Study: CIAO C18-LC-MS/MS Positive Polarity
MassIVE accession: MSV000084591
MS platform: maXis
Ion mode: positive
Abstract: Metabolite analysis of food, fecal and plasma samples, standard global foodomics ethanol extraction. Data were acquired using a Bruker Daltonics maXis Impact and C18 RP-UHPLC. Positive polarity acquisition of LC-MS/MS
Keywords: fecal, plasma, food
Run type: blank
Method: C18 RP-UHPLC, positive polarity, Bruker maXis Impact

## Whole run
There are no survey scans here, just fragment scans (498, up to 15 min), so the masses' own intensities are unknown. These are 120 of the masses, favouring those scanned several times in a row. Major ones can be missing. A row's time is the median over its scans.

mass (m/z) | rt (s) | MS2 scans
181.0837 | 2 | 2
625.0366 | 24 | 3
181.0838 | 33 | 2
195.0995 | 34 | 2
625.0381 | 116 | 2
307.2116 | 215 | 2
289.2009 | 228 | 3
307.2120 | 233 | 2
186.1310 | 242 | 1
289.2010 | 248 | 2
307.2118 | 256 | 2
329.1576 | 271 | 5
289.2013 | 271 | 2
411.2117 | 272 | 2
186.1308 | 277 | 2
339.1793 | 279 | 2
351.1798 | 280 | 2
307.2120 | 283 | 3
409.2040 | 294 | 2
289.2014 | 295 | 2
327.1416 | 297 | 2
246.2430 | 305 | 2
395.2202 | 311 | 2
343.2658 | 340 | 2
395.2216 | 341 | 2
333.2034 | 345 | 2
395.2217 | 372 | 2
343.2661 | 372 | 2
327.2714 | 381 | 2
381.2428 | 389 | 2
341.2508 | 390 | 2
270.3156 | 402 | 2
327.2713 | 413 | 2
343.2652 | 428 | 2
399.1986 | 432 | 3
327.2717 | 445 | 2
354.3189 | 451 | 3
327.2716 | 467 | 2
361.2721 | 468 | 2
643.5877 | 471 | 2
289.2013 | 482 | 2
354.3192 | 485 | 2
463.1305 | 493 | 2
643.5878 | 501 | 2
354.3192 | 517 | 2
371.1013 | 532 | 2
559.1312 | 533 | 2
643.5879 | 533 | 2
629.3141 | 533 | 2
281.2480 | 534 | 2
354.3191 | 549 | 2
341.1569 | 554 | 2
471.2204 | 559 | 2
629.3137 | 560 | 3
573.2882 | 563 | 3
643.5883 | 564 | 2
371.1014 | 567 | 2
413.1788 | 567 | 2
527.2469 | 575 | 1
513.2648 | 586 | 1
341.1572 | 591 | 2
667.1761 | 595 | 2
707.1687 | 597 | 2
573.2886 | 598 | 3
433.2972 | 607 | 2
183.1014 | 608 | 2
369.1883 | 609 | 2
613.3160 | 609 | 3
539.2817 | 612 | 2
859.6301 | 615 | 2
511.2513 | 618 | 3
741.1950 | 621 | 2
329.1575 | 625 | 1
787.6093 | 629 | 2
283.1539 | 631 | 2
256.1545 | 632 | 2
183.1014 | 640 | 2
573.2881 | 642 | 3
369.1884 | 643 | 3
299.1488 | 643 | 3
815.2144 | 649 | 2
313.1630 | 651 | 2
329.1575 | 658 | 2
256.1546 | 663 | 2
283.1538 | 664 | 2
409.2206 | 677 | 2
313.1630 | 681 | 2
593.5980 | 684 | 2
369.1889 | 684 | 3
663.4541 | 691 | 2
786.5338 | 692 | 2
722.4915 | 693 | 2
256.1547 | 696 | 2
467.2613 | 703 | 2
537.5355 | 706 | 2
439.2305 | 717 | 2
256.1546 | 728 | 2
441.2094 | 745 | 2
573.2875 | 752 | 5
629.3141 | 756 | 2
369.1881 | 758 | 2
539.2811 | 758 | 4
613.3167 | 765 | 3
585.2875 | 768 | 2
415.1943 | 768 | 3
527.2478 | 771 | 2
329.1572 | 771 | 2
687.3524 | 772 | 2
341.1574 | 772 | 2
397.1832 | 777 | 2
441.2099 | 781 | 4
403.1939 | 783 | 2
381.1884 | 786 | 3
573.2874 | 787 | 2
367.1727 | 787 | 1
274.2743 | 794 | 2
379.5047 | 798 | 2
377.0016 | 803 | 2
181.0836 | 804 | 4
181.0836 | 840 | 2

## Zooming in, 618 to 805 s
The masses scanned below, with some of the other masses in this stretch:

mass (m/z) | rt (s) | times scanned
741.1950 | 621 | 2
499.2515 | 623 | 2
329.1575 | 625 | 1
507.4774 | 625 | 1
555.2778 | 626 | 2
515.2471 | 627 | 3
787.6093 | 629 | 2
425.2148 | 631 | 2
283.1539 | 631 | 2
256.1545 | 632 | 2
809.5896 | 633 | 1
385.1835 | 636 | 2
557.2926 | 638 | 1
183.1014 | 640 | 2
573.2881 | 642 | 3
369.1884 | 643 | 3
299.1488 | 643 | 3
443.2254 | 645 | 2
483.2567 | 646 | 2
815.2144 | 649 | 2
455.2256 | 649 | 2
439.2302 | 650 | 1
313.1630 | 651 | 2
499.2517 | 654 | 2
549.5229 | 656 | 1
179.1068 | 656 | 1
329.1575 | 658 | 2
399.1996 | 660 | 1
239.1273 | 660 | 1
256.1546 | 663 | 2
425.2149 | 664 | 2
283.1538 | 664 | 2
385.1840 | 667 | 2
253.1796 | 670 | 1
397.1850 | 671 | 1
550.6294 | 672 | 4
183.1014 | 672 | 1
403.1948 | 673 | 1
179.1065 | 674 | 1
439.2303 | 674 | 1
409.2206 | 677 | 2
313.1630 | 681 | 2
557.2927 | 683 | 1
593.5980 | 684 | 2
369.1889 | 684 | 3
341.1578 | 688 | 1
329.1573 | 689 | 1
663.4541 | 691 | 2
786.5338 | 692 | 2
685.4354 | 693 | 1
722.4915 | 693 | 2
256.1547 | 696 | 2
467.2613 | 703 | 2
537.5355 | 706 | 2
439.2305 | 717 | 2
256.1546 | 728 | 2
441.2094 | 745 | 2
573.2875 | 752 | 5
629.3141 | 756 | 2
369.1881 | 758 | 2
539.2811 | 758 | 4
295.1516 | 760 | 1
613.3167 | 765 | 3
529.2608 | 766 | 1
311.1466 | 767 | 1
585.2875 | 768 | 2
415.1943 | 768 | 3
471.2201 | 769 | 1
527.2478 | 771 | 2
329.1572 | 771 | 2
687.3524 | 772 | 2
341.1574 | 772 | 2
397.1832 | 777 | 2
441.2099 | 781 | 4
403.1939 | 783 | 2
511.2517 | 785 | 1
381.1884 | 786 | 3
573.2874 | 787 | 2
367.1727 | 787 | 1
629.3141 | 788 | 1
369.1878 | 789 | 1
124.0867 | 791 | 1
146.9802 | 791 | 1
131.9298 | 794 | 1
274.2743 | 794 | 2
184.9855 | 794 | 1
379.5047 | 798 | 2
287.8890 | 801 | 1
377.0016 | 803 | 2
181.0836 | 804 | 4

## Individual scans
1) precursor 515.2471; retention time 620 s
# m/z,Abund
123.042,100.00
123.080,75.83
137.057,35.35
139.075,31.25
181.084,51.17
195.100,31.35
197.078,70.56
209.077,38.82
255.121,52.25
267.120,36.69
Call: Tentative composition C21H35N6O9+. The call may need more than this one scan.
Peaks: m/z 139.075 C8H11O2+

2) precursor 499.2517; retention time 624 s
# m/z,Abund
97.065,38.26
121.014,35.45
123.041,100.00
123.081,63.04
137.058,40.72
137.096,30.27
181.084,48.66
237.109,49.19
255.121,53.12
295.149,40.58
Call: Tentative composition C23H40NaO10+.
Peaks: m/z 295.149 C14H24NaO5+; m/z 121.014 C3H5O5+; m/z 97.065 C6H9O+

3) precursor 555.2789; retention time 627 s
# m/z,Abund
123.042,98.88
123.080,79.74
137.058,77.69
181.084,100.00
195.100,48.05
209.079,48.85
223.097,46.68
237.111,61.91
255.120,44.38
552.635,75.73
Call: Not annotated.

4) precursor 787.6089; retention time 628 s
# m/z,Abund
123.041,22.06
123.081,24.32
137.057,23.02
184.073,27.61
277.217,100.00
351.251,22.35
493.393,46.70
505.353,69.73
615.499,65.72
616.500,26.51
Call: Unassigned.

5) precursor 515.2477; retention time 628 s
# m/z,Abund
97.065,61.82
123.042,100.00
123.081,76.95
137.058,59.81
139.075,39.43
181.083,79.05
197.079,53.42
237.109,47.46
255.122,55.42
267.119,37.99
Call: Tentative composition C21H35N6O9+. The call may need more than this one scan.
Peaks: m/z 139.075 C8H11O2+; m/z 97.065 C6H9O+

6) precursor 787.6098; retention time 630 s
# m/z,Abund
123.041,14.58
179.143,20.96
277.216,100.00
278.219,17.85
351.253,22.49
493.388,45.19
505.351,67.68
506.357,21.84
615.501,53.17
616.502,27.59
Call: Not annotated.

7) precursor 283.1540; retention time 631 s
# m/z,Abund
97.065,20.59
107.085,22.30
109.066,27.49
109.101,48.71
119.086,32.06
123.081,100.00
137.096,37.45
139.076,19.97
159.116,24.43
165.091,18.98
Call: Likely artemisinin, CC1CCC2C(C)C(=O)OC3OC4(C)CCC1C32OO4 (C15H22O5, [M+H]+).
Peaks: m/z 165.091 C10H13O2+; m/z 159.116 C12H15+; m/z 139.076 C8H11O2+; m/z 119.086 C9H11+; m/z 109.101 C8H13+; m/z 109.066 C7H9O+; m/z 107.085 C8H11+; m/z 97.065 C6H9O+
Structure candidates for C15H22O5 [M+H]+, most likely first: artemisinin, CC1CCC2C(C)C(=O)OC3OC4(C)CCC1C32OO4: 70%; CC1CCC2CC(=O)OC3(C)OC4(C)CCC1C23OO4: 5%; CC1CCC23OOC(C)(O2)C2OC3(C1)C(C)C(=O)C2C: 4%; CC1COC2OC3(C)CCC4C(C)C(=O)CC1C24OO3: 3%; not listed: 18%

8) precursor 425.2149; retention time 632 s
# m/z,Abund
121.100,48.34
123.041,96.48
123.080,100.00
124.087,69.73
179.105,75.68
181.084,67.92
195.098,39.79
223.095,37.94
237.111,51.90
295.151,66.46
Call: Tentative composition C20H34NaO8+. The call may need more than this one scan.
Peaks: m/z 295.151 C14H24NaO5+; m/z 179.105 C9H16NaO2+

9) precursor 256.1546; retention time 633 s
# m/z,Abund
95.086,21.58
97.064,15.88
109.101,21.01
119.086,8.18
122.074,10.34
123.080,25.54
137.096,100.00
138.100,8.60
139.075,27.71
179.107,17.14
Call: Ion formula C13H22NO4+; adduct and structure open.
Peaks: m/z 179.107 C11H15O2+ (loss of C2H7NO2); m/z 139.075 C8H11O2+; m/z 122.074 C8H10O+•; m/z 119.086 C9H11+; m/z 109.101 C8H13+; m/z 97.064 C6H9O+; m/z 95.086 C7H11+

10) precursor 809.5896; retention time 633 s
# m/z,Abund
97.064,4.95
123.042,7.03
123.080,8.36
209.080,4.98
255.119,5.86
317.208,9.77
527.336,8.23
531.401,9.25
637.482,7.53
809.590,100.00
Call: No confident match or formula.

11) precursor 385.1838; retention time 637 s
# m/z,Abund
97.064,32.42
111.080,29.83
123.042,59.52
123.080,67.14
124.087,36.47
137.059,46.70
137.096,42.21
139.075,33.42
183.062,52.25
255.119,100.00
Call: Tentative formulas, best first: C17H30NaO8+, score 0.10.

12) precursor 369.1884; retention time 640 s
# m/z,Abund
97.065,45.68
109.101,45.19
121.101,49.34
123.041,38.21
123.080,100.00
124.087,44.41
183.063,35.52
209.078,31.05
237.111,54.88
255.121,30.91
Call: Tentative composition C19H29O7+. The call may need more than this one scan.
Peaks: m/z 109.101 C8H13+; m/z 97.065 C6H9O+

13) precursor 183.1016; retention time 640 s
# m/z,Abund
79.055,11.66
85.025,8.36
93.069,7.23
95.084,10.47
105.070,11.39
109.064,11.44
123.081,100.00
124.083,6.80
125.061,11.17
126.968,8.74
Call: Ion formula C10H15O3+; adduct and structure open.
Peaks: m/z 125.061 C7H9O2+ (loss of C3H6O); m/z 109.064 C7H9O+ (loss of C3H6O2); m/z 105.070 C8H9+ (loss of C2H6O3); m/z 93.069 C7H9+ (loss of C3H6O3); m/z 79.055 C6H7+

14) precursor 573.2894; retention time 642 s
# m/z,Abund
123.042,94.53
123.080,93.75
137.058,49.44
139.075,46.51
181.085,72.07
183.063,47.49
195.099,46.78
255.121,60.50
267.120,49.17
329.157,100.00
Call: Tentative formulas, best first: C26H46NaO12+, score 0.11.

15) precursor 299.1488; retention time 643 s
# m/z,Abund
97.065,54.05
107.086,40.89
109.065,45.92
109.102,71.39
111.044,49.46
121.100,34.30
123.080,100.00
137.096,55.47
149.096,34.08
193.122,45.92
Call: Tentative composition C15H23O6+.
Peaks: m/z 193.122 C12H17O2+; m/z 149.096 C10H13O+; m/z 111.044 C6H7O2+; m/z 109.102 C8H13+; m/z 109.065 C7H9O+; m/z 107.086 C8H11+; m/z 97.065 C6H9O+

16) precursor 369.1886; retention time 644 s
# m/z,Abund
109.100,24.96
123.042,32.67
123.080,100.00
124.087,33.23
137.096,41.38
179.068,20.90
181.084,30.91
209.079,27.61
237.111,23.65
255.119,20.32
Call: Tentative formulas, best first: C17H30NaO7+, score 0.16.

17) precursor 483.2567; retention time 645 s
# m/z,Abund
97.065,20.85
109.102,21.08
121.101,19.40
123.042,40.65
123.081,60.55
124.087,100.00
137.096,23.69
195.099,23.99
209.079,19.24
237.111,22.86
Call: Tentative formulas, best first: C23H40NaO9+, score 0.15. By mass alone: 109.102 C8H13+, 97.065 C6H9O+.

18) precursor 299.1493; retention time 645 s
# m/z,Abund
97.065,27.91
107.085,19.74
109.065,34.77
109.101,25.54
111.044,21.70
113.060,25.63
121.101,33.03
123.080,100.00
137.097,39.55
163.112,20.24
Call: Tentative composition C15H23O6+.
Peaks: m/z 163.112 C11H15O+; m/z 113.060 C6H9O2+; m/z 111.044 C6H7O2+; m/z 109.101 C8H13+; m/z 109.065 C7H9O+; m/z 107.085 C8H11+; m/z 97.065 C6H9O+

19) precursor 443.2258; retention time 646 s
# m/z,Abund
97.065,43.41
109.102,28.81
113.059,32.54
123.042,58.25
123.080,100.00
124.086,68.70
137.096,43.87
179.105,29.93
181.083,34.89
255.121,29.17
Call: By mass alone: 109.102 C8H13+.

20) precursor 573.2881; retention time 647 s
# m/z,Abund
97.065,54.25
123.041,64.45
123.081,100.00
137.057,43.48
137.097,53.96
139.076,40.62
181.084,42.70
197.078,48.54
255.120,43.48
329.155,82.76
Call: Tentative formulas, best first: C26H46NaO12+, score 0.14. By mass alone: 139.076 C8H11O2+.

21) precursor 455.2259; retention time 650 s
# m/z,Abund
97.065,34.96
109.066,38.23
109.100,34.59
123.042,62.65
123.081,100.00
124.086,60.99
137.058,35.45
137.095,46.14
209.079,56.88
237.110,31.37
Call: Not annotated.

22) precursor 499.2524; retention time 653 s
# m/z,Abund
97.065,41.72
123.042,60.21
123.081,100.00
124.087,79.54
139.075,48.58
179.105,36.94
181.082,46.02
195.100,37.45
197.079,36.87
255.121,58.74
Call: Tentative composition C23H40NaO10+.
Peaks: m/z 179.105 C9H16NaO2+; m/z 139.075 C8H11O2+; m/z 97.065 C6H9O+

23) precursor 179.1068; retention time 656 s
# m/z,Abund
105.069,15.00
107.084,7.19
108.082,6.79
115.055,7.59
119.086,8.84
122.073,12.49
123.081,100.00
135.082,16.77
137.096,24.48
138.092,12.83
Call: Tentative composition C11H15O2+. The call may need more than this one scan.
Peaks: m/z 122.073 C8H10O+•; m/z 119.086 C9H11+ (loss of C2H4O2); m/z 115.055 C9H7+

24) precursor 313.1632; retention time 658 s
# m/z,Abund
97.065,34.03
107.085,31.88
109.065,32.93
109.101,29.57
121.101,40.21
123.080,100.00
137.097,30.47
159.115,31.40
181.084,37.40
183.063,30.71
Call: Tentative composition C16H25O6+. The call may need more than this one scan.
Peaks: m/z 109.101 C8H13+; m/z 109.065 C7H9O+; m/z 107.085 C8H11+; m/z 97.065 C6H9O+

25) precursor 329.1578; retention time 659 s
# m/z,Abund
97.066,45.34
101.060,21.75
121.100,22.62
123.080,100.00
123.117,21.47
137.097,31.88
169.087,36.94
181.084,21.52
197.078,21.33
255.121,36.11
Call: By mass alone: 123.117 C9H15+, 97.066 C6H9O+.

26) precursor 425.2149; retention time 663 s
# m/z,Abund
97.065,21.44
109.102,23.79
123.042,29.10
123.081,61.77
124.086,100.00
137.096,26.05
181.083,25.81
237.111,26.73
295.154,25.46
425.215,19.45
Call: Tentative composition C20H34NaO8+. The call may need more than this one scan.
Peaks: m/z 425.215 C20H34NaO8+ (precursor); m/z 295.154 C16H23O5+; m/z 109.102 C8H13+; m/z 97.065 C6H9O+

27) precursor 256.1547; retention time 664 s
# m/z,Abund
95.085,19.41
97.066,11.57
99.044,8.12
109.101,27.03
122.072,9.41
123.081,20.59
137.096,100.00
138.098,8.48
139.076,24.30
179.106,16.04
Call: Ion formula C13H22NO4+; adduct and structure open.
Peaks: m/z 179.106 C11H15O2+ (loss of C2H7NO2); m/z 139.076 C8H11O2+; m/z 109.101 C8H13+; m/z 99.044 C5H7O2+; m/z 97.066 C6H9O+; m/z 95.085 C7H11+

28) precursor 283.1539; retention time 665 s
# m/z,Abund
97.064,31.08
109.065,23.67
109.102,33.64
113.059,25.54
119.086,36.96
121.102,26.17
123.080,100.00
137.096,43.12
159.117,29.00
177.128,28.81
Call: Likely artemisinin, CC1CCC2C(C)C(=O)OC3OC4(C)CCC1C32OO4 (C15H22O5, [M+H]+).
Peaks: m/z 177.128 C12H17O+; m/z 159.117 C12H15+; m/z 119.086 C9H11+; m/z 113.059 C6H9O2+; m/z 109.102 C8H13+; m/z 109.065 C7H9O+; m/z 97.064 C6H9O+
Structure candidates for C15H22O5 [M+H]+, most likely first: artemisinin, CC1CCC2C(C)C(=O)OC3OC4(C)CCC1C32OO4: 72%; CC1CCC2CC(=O)OC3(C)OC4(C)CCC1C23OO4: 5%; CC1CCC23OOC(C)(O2)C2OC3(C1)C(C)C(=O)C2C: 4%; CC1COC2OC3(C)CCC4C(C)C(=O)CC1C24OO3: 3%; not listed: 16%

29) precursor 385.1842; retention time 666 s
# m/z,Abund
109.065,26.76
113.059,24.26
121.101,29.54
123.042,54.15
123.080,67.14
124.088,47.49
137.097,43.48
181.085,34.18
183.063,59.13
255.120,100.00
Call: By mass alone: 109.065 C7H9O+.

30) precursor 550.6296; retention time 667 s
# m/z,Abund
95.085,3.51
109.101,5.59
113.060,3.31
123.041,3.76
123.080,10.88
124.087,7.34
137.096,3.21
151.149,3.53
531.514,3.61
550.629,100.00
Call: By mass alone: 151.149 C11H19+, 109.101 C8H13+, 95.085 C7H11+.

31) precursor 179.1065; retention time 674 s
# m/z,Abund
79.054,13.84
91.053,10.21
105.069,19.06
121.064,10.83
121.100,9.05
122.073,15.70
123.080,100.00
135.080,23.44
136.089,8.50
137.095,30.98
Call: Ion formula C11H15O2+; adduct and structure open.
Peaks: m/z 135.080 C9H11O+ (loss of C2H4O); m/z 122.073 C8H10O+•; m/z 105.069 C8H9+ (loss of C3H6O2); m/z 91.053 C7H7+ (loss of C4H8O2); m/z 79.054 C6H7+

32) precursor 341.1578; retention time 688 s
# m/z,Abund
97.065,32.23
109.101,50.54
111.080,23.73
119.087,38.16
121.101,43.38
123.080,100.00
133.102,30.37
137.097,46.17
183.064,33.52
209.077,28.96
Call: Tentative composition C15H26NaO7+. The call may need more than this one scan.
Peaks: m/z 133.102 C10H13+; m/z 111.080 C7H11O+; m/z 109.101 C8H13+; m/z 97.065 C6H9O+

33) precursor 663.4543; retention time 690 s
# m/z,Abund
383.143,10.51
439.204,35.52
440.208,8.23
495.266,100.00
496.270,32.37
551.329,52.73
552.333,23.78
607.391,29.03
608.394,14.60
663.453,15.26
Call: C42H63O4P, seen as [M+H]+. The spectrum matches Tris(2,4-di-tert-butylphenyl)phosphate, CC(C)(C)c1ccc(OP(=O)(Oc2ccc(C(C)(C)C)cc2C(C)(C)C)Oc2ccc(C(C)(C)C)cc2C(C)(C)C)c(C(C)(C)C)c1 (MSI level 2).
Peaks: m/z 663.453 C42H64O4P+ (precursor); m/z 608.394 C38H57O4P+•; m/z 607.391 C38H56O4P+ (loss of C4H8); m/z 551.329 C34H48O4P+; m/z 495.266 C30H40O4P+; m/z 439.204 C26H32O4P+; m/z 383.143 C22H24O4P+

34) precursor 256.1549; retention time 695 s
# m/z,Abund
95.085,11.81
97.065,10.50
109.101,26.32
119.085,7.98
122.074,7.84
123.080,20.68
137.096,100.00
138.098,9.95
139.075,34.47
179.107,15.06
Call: Ion formula C13H22NO4+; adduct and structure open.
Peaks: m/z 179.107 C11H15O2+ (loss of C2H7NO2); m/z 139.075 C8H11O2+; m/z 119.085 C9H11+; m/z 109.101 C8H13+; m/z 97.065 C6H9O+; m/z 95.085 C7H11+

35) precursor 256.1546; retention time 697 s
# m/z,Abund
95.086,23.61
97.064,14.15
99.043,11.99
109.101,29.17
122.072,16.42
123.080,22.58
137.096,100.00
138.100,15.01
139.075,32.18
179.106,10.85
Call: Ion formula C13H22NO4+; adduct and structure open.
Peaks: m/z 179.106 C11H15O2+ (loss of C2H7NO2); m/z 139.075 C8H11O2+; m/z 122.072 C8H10O+•; m/z 109.101 C8H13+; m/z 99.043 C5H7O2+; m/z 97.064 C6H9O+; m/z 95.086 C7H11+

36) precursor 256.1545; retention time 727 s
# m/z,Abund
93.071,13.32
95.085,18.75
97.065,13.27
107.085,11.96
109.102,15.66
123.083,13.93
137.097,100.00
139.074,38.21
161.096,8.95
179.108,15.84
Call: Ion formula C13H22NO4+; adduct and structure open.
Peaks: m/z 179.108 C11H15O2+ (loss of C2H7NO2); m/z 161.096 C11H13O+; m/z 139.074 C8H11O2+; m/z 109.102 C8H13+; m/z 107.085 C8H11+; m/z 97.065 C6H9O+; m/z 95.085 C7H11+

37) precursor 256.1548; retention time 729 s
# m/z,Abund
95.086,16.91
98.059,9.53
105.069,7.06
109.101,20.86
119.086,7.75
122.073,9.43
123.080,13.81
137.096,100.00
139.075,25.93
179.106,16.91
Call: Ion formula C13H22NO4+; adduct and structure open.
Peaks: m/z 179.106 C11H15O2+ (loss of C2H7NO2); m/z 139.075 C8H11O2+; m/z 119.086 C9H11+; m/z 109.101 C8H13+; m/z 105.069 C8H9+; m/z 98.059 C5H8NO+; m/z 95.086 C7H11+

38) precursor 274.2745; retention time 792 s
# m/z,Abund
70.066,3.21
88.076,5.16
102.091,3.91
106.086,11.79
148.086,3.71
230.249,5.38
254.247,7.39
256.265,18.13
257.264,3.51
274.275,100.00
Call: Ion formula C16H36NO2+; adduct and structure open.
Peaks: m/z 274.275 C16H36NO2+ (precursor); m/z 256.265 C16H34NO+ (loss of H2O); m/z 230.249 C14H32NO+ (loss of C2H4O); m/z 106.086 C4H12NO2+; m/z 102.091 C5H12NO+; m/z 88.076 C4H10NO+
Structure candidates, most likely first: Lauryldiethanolamine, CCCCCCCCCCCCN(CCO)CCO as [M+H]+: 34%; Palmitic acid, CCCCCCCCCCCCCCCC(=O)O as [M+NH4]+: 20%; Methyl pentadecanoate, CCCCCCCCCCCCCCC(=O)OC as [M+NH4]+: 4%; not listed: 42%

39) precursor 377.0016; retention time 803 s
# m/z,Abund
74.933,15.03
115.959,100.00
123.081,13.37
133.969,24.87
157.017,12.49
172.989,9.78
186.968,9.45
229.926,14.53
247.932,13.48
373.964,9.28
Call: No annotation.

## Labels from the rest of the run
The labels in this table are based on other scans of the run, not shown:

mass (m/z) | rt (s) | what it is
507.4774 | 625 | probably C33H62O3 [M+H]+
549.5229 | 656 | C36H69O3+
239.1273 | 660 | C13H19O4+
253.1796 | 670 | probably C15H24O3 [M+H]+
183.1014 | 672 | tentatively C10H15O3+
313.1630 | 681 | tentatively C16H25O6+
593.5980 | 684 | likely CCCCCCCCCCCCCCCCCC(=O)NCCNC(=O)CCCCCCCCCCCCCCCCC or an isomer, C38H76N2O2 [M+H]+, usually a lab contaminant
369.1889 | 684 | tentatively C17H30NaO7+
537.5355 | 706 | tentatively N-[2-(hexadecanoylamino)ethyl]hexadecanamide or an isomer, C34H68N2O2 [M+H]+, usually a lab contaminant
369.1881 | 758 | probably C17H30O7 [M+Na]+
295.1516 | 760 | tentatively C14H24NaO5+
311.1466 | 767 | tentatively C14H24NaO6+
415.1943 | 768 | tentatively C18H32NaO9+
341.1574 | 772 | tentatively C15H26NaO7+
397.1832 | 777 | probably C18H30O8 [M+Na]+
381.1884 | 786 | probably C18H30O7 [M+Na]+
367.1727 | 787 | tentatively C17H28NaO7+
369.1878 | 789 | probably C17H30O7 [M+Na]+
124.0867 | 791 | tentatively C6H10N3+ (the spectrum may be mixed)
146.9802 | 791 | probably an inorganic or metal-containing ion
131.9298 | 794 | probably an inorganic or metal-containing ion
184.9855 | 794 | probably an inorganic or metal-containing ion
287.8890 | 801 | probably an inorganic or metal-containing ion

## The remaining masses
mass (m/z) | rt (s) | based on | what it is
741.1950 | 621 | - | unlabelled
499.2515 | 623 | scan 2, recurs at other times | tentatively C23H40NaO10+ (perhaps background, or a peak's tail)
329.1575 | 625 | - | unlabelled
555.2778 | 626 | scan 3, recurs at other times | unlabelled (perhaps background, or a peak's tail)
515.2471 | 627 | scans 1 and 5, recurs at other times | tentatively C21H35N6O9+ (perhaps background, or a peak's tail)
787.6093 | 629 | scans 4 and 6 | unlabelled
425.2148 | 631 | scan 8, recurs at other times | tentatively C20H34NaO8+ (perhaps background, or a peak's tail)
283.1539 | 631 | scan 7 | likely artemisinin, C15H22O5 [M+H]+
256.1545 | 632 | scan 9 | C13H22NO4+
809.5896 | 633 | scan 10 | unlabelled
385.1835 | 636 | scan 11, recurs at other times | unlabelled (perhaps background, or a peak's tail)
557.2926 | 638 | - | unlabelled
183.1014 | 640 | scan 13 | C10H15O3+
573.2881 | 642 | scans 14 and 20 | unlabelled
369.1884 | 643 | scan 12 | tentatively C19H29O7+
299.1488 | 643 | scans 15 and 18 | tentatively C15H23O6+
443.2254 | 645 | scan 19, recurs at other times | unlabelled (perhaps background, or a peak's tail)
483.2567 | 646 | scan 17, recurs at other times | unlabelled (perhaps background, or a peak's tail)
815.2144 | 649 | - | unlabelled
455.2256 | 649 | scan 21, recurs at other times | unlabelled (perhaps background, or a peak's tail)
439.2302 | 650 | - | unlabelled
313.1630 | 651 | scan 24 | tentatively C16H25O6+
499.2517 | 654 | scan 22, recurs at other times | tentatively C23H40NaO10+ (perhaps background, or a peak's tail)
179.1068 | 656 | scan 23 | tentatively C11H15O2+
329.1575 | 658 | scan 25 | unlabelled
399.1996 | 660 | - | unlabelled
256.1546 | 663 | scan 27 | C13H22NO4+
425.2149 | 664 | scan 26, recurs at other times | tentatively C20H34NaO8+ (perhaps background, or a peak's tail)
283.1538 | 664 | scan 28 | likely artemisinin, C15H22O5 [M+H]+
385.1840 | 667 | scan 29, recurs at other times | unlabelled (perhaps background, or a peak's tail)
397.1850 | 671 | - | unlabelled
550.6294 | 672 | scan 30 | unlabelled
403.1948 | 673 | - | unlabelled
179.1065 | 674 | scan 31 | C11H15O2+
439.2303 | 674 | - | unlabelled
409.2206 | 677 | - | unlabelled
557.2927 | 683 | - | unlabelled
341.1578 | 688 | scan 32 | tentatively C15H26NaO7+
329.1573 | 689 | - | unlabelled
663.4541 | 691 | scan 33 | putatively Tris(2,4-di-tert-butylphenyl)phosphate, C42H63O4P [M+H]+, usually a lab contaminant
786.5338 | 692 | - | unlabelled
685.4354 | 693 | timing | probably [M+Na]+ of the molecule that gives 663.4541 (putatively Tris(2,4-di-tert-butylphenyl)phosphate), usually a lab contaminant
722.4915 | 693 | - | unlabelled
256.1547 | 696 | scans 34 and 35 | C13H22NO4+
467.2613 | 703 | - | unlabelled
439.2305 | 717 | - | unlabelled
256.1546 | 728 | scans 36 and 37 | C13H22NO4+
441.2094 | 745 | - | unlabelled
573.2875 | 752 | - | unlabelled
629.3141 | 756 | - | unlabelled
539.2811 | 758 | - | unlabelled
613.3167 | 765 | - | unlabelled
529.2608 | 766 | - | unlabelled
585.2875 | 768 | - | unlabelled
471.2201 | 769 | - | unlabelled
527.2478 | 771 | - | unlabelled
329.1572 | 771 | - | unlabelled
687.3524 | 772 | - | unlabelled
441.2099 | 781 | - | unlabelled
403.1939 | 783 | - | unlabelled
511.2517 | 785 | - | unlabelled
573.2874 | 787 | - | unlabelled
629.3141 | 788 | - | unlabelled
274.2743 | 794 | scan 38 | C16H36NO2+
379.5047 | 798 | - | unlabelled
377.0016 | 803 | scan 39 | unlabelled
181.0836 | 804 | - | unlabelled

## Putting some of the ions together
- At 691 s, 2 masses probably come from one molecule, putatively Tris(2,4-di-tert-butylphenyl)phosphate (C42H63O4P), usually a lab contaminant: 663.4541 [M+H]+ and 685.4354 [M+Na]+.